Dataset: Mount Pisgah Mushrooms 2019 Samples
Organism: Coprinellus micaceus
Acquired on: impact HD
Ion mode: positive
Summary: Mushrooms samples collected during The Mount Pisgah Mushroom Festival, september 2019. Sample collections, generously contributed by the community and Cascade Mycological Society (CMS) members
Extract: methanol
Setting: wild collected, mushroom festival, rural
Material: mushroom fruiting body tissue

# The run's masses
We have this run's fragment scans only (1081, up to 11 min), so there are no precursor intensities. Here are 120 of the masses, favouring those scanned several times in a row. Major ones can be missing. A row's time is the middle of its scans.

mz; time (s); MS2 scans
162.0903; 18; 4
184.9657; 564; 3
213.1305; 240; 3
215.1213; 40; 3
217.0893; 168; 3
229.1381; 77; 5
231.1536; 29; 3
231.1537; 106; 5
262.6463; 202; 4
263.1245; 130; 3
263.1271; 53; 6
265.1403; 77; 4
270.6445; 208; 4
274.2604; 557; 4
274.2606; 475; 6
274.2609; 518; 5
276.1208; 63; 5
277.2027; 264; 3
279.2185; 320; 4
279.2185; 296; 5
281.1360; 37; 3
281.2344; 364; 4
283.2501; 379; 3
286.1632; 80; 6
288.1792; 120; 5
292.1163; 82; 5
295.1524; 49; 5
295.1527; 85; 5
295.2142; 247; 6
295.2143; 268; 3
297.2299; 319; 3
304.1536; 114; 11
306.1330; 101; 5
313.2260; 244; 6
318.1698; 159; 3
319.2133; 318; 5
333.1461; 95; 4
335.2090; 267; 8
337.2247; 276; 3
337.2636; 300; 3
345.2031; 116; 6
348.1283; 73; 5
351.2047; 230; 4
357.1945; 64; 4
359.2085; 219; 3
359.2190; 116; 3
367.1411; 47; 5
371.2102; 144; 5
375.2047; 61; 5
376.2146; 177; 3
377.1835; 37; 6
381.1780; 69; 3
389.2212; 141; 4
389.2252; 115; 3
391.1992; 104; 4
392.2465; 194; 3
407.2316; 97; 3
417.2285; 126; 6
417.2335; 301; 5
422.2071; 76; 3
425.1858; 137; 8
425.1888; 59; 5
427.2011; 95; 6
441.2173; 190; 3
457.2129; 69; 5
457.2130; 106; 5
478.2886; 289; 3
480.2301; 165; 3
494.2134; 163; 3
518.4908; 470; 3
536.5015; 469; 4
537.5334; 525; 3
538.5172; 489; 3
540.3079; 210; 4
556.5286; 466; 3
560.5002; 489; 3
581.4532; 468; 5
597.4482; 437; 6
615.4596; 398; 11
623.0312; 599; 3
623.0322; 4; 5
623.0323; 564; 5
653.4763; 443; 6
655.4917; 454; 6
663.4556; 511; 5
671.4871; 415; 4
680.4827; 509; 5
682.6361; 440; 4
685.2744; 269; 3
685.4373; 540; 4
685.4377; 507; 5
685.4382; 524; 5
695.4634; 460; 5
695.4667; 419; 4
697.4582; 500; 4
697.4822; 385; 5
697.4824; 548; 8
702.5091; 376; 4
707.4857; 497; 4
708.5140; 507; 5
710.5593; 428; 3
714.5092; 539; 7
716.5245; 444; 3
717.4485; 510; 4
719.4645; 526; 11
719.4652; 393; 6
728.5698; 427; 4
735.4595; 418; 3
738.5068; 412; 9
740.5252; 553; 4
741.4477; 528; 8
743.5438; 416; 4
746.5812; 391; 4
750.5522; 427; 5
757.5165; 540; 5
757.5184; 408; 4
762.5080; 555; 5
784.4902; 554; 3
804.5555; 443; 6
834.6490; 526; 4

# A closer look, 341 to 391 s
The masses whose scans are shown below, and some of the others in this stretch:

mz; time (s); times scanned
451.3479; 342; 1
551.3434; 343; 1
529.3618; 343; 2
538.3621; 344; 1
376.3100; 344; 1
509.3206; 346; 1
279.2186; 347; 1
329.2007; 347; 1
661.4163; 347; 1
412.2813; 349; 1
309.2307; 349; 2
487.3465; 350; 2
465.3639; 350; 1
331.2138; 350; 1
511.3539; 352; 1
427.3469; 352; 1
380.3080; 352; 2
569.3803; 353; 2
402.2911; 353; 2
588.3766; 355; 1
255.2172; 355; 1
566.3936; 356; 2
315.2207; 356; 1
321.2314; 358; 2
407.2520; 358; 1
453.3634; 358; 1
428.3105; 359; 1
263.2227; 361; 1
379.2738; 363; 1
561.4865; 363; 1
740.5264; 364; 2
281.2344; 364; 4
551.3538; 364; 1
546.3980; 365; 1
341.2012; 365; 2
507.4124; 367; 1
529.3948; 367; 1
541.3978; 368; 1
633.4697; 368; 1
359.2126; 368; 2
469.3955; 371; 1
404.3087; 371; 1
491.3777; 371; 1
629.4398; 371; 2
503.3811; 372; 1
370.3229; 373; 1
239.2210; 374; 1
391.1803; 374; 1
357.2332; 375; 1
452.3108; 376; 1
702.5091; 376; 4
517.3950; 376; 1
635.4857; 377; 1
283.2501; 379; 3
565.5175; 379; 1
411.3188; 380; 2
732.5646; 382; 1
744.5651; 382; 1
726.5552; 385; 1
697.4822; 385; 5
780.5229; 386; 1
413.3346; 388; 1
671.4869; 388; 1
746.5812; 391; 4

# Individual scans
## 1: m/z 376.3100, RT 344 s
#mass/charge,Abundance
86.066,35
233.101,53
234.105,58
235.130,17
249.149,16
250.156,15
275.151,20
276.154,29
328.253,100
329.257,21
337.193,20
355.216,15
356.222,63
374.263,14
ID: No confident formula. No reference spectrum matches.

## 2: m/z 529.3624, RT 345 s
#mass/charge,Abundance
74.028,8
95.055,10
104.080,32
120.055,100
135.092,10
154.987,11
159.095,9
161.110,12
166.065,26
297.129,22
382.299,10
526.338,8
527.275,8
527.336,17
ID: Fragments with one fitting formula: 135.092 C8H11N2+, 120.055 C6H6N3+. No confident formula. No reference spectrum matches.

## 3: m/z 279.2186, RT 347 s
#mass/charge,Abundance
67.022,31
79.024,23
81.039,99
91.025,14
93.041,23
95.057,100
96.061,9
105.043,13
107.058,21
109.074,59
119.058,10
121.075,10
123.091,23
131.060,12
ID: No confident formula. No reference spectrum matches.

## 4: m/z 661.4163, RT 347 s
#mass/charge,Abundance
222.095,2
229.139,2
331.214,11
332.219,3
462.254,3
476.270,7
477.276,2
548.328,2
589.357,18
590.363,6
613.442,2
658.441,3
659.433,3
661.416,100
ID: Composition C33H58N4NaO8+; not identified further. Class: Peptidomimetics. This scan alone may not settle the call.
Annotated peaks: 548.328: C27H47N3NaO7+ | 661.416: precursor

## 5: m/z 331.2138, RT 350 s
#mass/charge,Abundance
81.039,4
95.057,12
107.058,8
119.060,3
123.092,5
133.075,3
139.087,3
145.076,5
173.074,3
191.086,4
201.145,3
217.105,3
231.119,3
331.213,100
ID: Fragments with one fitting formula: 145.076 C9H9N2+, 139.087 C7H11N2O+, 123.092 C7H11N2+, 119.060 C7H7N2+. No confident formula. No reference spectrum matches.

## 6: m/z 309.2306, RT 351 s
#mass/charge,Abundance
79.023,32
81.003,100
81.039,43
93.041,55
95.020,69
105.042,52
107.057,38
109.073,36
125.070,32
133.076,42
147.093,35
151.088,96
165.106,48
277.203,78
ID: Losses from the precursor: CH4O to 277.203. Fragments with one fitting formula: 133.076 C8H9N2+. No confident formula. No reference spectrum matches.

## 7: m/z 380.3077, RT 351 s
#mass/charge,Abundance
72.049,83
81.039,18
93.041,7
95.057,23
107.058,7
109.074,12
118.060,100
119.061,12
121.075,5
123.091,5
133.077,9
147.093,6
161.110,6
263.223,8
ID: Fragments with one fitting formula: 123.091 C7H11N2+, 121.075 C7H9N2+. No confident formula. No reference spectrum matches.

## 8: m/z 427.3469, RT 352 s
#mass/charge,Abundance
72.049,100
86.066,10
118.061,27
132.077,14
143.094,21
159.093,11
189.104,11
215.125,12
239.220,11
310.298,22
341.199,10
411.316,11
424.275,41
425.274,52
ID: No confident formula. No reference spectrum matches.

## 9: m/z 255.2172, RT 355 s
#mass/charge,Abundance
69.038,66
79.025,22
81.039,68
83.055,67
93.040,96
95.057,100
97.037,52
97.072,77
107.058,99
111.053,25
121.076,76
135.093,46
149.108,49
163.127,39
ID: No confident formula. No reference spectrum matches.

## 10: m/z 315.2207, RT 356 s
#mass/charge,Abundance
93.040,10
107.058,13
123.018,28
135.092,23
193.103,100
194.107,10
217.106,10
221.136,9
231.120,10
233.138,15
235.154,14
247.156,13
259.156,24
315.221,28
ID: No confident formula. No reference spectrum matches.

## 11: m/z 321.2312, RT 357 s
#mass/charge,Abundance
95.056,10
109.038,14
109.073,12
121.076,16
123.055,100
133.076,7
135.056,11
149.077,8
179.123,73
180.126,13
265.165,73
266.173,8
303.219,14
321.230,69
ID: Losses from the precursor: H2O to 303.219. Fragments with one fitting formula: 133.076 C8H9N2+, 121.076 C7H9N2+. No confident formula. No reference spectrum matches.

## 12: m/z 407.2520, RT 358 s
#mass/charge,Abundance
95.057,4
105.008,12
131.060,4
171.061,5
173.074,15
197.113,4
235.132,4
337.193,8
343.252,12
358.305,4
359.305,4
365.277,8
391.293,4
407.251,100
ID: Fragments with one fitting formula: 131.060 C8H7N2+. No confident formula. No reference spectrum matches.

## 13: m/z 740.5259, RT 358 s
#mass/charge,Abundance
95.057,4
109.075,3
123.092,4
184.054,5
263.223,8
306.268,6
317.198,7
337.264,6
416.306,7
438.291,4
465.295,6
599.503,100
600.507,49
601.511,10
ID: Lipid: PE 36:4 (C41H74NO8P, [M+H]+). Only the total of carbons and double bonds is known.
Annotated peaks: 263.223: C14H31O4+ | 599.503: C39H67O4+

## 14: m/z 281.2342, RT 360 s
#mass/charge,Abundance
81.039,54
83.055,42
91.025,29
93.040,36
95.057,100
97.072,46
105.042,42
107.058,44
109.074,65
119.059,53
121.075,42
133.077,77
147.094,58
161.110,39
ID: Fragments with one fitting formula: 121.075 C7H9N2+. No confident formula. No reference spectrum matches.

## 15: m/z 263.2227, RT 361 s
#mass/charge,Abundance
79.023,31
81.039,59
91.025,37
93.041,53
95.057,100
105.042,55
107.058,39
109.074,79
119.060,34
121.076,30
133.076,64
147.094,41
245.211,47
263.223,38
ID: Best ion formula, uncertain: C14H31O4+. Possibly formed in the source. Some main peaks are unassigned, so the spectrum may be mixed.

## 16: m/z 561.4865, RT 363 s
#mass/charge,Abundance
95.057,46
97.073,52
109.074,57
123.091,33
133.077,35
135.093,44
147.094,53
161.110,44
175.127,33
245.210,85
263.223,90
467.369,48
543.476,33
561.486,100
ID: Losses from the precursor: H2O to 543.476. Fragments with one fitting formula: 123.091 C7H11N2+. No confident formula. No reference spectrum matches.

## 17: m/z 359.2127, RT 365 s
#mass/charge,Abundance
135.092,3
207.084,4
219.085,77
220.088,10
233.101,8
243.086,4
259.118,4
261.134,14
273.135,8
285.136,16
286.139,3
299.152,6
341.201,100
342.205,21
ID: Best ion formula, uncertain: C24H27N2O+. Some main peaks are unassigned, so the spectrum may be mixed.

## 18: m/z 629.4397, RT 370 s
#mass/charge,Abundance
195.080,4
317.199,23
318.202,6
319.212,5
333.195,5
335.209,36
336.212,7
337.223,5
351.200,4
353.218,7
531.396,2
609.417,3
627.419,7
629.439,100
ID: Formula candidates: C33H61N2O9+, score 0.61. If right, neutral C33H60N2O9, [M+H]+. Assuming C33H61N2O9+: fragment formulas: 353.218 C16H33O8+, 351.200 C16H31O8+, 337.223 C16H33O7+, 333.195 C22H25N2O+, 319.212 C16H31O6+, 195.080 C14H11O+. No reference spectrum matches.

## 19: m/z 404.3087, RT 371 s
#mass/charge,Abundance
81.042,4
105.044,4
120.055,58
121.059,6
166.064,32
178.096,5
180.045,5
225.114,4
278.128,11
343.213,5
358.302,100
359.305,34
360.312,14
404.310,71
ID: Losses from the precursor: CH2O2 to 358.302. Fragments with one fitting formula: 120.055 C6H6N3+. No confident formula. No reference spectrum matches.

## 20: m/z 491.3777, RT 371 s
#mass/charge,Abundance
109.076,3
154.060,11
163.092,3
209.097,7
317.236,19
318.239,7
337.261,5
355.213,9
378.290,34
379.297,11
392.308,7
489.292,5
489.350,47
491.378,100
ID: Fragments with one fitting formula: 109.076 C6H9N2+. No confident formula. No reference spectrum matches.

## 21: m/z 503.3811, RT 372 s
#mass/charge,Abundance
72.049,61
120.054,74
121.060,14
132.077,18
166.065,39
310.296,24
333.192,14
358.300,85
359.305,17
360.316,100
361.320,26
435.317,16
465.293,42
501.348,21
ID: Losses from the precursor: C5H8 to 435.317. No confident formula. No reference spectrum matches.

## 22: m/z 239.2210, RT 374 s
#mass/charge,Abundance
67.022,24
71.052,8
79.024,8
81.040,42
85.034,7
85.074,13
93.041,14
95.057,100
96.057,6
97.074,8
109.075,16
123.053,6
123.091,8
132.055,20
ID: Fragments with one fitting formula: 123.091 C7H11N2+, 109.075 C6H9N2+. No confident formula. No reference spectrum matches.

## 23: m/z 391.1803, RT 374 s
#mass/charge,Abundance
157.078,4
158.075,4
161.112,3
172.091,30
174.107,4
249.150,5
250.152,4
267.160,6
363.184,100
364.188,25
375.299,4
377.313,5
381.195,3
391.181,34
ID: Losses from the precursor: CO to 363.184. Formula candidates: C19H27N4O3S+, score 0.11. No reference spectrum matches.

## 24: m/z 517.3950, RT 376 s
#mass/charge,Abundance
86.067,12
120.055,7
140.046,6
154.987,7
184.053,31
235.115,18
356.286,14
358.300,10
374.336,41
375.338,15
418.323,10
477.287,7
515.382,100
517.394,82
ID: Fragments with one fitting formula: 120.055 C6H6N3+. No confident formula. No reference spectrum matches.

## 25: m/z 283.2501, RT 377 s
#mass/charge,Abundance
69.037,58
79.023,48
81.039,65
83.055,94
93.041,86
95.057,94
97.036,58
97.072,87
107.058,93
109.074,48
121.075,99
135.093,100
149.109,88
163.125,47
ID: No confident formula. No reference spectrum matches.

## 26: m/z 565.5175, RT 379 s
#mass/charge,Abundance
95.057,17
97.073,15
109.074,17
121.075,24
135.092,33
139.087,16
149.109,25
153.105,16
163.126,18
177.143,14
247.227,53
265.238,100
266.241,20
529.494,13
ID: Losses from the precursor: 2 H2O to 529.494. Fragments with one fitting formula: 139.087 C7H11N2O+, 135.092 C8H11N2+, 121.075 C7H9N2+. No confident formula. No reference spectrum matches.

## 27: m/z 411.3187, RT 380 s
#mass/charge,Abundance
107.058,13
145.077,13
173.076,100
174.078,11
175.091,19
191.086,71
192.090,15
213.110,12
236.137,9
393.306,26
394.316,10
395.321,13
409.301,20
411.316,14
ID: Losses from the precursor: H2O to 393.306. No confident formula. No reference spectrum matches.

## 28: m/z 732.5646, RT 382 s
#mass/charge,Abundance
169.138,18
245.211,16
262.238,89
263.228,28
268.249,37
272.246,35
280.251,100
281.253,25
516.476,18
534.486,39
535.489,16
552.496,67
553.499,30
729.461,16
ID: Best ion formula, uncertain: C40H78NO10+. This scan alone may not settle the call.

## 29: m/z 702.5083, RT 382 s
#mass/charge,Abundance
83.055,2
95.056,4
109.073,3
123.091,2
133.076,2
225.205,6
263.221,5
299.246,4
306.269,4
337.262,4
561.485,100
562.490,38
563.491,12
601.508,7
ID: [M+H]+ of PE 33:2, C38H72NO8P (rule-based lipid annotation).
Annotated peaks: 263.221: C14H31O4+ | 561.485: C36H65O4+

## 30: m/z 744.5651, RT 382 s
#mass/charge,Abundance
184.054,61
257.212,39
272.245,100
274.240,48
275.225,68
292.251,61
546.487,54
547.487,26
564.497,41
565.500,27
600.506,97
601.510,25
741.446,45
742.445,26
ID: Best ion formula, uncertain: C41H78NO10+.

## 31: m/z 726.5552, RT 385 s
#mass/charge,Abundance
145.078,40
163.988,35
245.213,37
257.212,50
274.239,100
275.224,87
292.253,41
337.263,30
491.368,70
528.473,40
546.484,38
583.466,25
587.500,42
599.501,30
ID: A weak lead: HexCer 35:3;O3, C41H75NO9, [M+H]+. This scan alone may not settle the call.
Annotated peaks: 245.213: C17H27N+• | 257.212: C15H29O3+ | 274.239: C15H32NO3+ | 275.224: C18H29NO+• | 587.500: C38H67O4+ | 599.501: C39H67O4+

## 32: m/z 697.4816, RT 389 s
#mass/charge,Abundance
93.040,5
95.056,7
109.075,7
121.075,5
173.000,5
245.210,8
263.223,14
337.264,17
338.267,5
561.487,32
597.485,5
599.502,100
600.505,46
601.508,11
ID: Likely formula C39H69O8P ([M+H]+, ion C39H70O8P+). Class: Glycerophospholipids.
Annotated peaks: 173.000: C6H6O4P+ | 245.210: C14H29O3+ | 263.223: C14H31O4+ | 561.487: C36H65O4+ | 597.485: C39H65O4+ | 599.502: C39H67O4+

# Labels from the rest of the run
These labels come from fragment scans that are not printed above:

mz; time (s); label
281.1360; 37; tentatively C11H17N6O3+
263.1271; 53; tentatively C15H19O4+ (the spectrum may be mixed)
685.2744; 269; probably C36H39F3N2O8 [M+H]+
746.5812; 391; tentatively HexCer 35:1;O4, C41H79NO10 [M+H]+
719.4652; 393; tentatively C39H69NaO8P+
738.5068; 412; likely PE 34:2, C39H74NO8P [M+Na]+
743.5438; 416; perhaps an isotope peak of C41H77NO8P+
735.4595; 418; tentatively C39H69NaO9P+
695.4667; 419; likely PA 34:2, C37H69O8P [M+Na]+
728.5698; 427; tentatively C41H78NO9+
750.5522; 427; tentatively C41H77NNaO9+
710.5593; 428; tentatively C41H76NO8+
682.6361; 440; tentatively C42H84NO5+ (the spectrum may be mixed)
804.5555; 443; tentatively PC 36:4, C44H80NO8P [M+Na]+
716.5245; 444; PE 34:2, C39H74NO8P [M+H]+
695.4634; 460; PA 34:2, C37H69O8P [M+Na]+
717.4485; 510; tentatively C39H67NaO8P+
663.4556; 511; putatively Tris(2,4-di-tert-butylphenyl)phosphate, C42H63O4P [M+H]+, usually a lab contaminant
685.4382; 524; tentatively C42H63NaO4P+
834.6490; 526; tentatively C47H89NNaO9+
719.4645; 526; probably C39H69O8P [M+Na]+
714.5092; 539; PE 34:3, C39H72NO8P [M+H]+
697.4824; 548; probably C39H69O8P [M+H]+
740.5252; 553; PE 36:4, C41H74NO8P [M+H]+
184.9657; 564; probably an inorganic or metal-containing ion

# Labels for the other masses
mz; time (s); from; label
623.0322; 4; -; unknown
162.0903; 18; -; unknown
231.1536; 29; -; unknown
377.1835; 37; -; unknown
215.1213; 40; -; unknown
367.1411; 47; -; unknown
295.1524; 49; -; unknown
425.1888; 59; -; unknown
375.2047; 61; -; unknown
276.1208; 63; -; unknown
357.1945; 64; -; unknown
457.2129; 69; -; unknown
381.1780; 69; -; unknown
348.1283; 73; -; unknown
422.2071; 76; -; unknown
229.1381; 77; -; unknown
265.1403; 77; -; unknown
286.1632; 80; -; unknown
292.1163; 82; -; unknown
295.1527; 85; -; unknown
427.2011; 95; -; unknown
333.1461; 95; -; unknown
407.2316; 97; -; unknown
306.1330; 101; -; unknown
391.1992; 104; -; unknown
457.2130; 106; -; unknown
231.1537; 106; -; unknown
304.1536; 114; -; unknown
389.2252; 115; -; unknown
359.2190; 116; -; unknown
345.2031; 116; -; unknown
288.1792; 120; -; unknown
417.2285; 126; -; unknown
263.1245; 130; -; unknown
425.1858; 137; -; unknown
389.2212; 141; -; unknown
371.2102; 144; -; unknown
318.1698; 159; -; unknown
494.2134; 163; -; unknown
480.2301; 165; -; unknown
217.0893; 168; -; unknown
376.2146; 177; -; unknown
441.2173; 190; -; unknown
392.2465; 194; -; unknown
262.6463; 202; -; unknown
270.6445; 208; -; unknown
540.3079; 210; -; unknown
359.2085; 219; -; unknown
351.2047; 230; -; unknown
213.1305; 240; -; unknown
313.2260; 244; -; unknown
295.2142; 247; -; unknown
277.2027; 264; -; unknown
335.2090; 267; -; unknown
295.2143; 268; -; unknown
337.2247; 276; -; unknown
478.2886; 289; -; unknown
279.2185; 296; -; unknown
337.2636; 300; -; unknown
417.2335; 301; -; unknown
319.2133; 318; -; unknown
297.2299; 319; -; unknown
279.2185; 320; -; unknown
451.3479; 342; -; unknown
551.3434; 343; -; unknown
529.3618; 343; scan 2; unknown
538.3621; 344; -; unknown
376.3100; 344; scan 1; unknown
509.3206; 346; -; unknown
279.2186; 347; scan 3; unknown
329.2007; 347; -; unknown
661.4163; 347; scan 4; probably C33H58N4NaO8+
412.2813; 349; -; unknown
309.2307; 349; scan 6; unknown
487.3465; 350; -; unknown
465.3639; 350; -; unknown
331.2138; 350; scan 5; unknown
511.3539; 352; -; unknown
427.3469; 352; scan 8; unknown
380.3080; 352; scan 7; unknown
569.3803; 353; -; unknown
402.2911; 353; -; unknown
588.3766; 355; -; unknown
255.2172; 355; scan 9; unknown
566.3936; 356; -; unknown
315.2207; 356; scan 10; unknown
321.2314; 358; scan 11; unknown
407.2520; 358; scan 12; unknown
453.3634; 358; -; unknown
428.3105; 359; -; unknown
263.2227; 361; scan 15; tentatively C14H31O4+ (the spectrum may be mixed)
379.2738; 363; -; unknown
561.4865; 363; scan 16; unknown
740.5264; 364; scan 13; PE 36:4, C41H74NO8P [M+H]+
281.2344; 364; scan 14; unknown
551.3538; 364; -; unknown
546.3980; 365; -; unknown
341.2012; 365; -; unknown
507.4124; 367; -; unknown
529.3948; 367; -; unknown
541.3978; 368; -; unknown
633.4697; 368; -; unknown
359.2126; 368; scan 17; tentatively C24H27N2O+ (the spectrum may be mixed)
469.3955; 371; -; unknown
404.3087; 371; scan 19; unknown
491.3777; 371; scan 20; unknown
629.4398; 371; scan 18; unknown
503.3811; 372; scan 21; unknown
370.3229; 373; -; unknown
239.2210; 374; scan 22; unknown
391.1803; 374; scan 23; unknown
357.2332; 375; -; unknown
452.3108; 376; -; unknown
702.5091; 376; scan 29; PE 33:2, C38H72NO8P [M+H]+
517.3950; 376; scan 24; unknown
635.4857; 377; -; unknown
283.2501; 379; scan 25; unknown
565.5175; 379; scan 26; unknown
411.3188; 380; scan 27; unknown
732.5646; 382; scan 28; tentatively C40H78NO10+
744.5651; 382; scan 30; tentatively C41H78NO10+
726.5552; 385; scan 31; tentatively HexCer 35:3;O3, C41H75NO9 [M+H]+
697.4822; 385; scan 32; probably C39H69O8P [M+H]+
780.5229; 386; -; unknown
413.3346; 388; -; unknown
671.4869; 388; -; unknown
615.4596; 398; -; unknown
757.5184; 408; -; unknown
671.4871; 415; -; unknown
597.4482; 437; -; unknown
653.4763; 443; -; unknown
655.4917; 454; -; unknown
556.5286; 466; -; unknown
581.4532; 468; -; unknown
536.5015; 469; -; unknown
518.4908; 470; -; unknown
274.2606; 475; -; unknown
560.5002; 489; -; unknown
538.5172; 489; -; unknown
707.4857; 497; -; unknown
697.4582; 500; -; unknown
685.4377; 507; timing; probably [M+Na]+ of the molecule that gives 663.4556 (putatively Tris(2,4-di-tert-butylphenyl)phosphate), usually a lab contaminant
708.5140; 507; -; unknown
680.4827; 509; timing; probably [M+NH4]+ of the molecule that gives 663.4556 (putatively Tris(2,4-di-tert-butylphenyl)phosphate), usually a lab contaminant
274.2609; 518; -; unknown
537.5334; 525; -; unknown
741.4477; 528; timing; probably [M+2Na-H]+ of the molecule that gives 719.4645 (C39H69O8P)
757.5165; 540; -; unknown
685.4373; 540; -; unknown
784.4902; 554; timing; probably [M+2Na-H]+ of the molecule that gives 740.5252 (PE 36:4)
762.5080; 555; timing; probably [M+Na]+ of the molecule that gives 740.5252 (PE 36:4)
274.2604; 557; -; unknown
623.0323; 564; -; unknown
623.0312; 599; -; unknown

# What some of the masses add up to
- At 511 s, 3 masses probably come from one molecule, putatively Tris(2,4-di-tert-butylphenyl)phosphate (C42H63O4P), usually a lab contaminant: 663.4556 [M+H]+, 685.4377 [M+Na]+ and 680.4827 [M+NH4]+.
- At 526 s, 2 masses probably come from one molecule, C39H69O8P: 719.4645 [M+Na]+ and 741.4477 [M+2Na-H]+.
- At 553 s, 3 masses probably come from one molecule, PE 36:4 (C41H74NO8P): 740.5252 [M+H]+, 762.5080 [M+Na]+ and 784.4902 [M+2Na-H]+.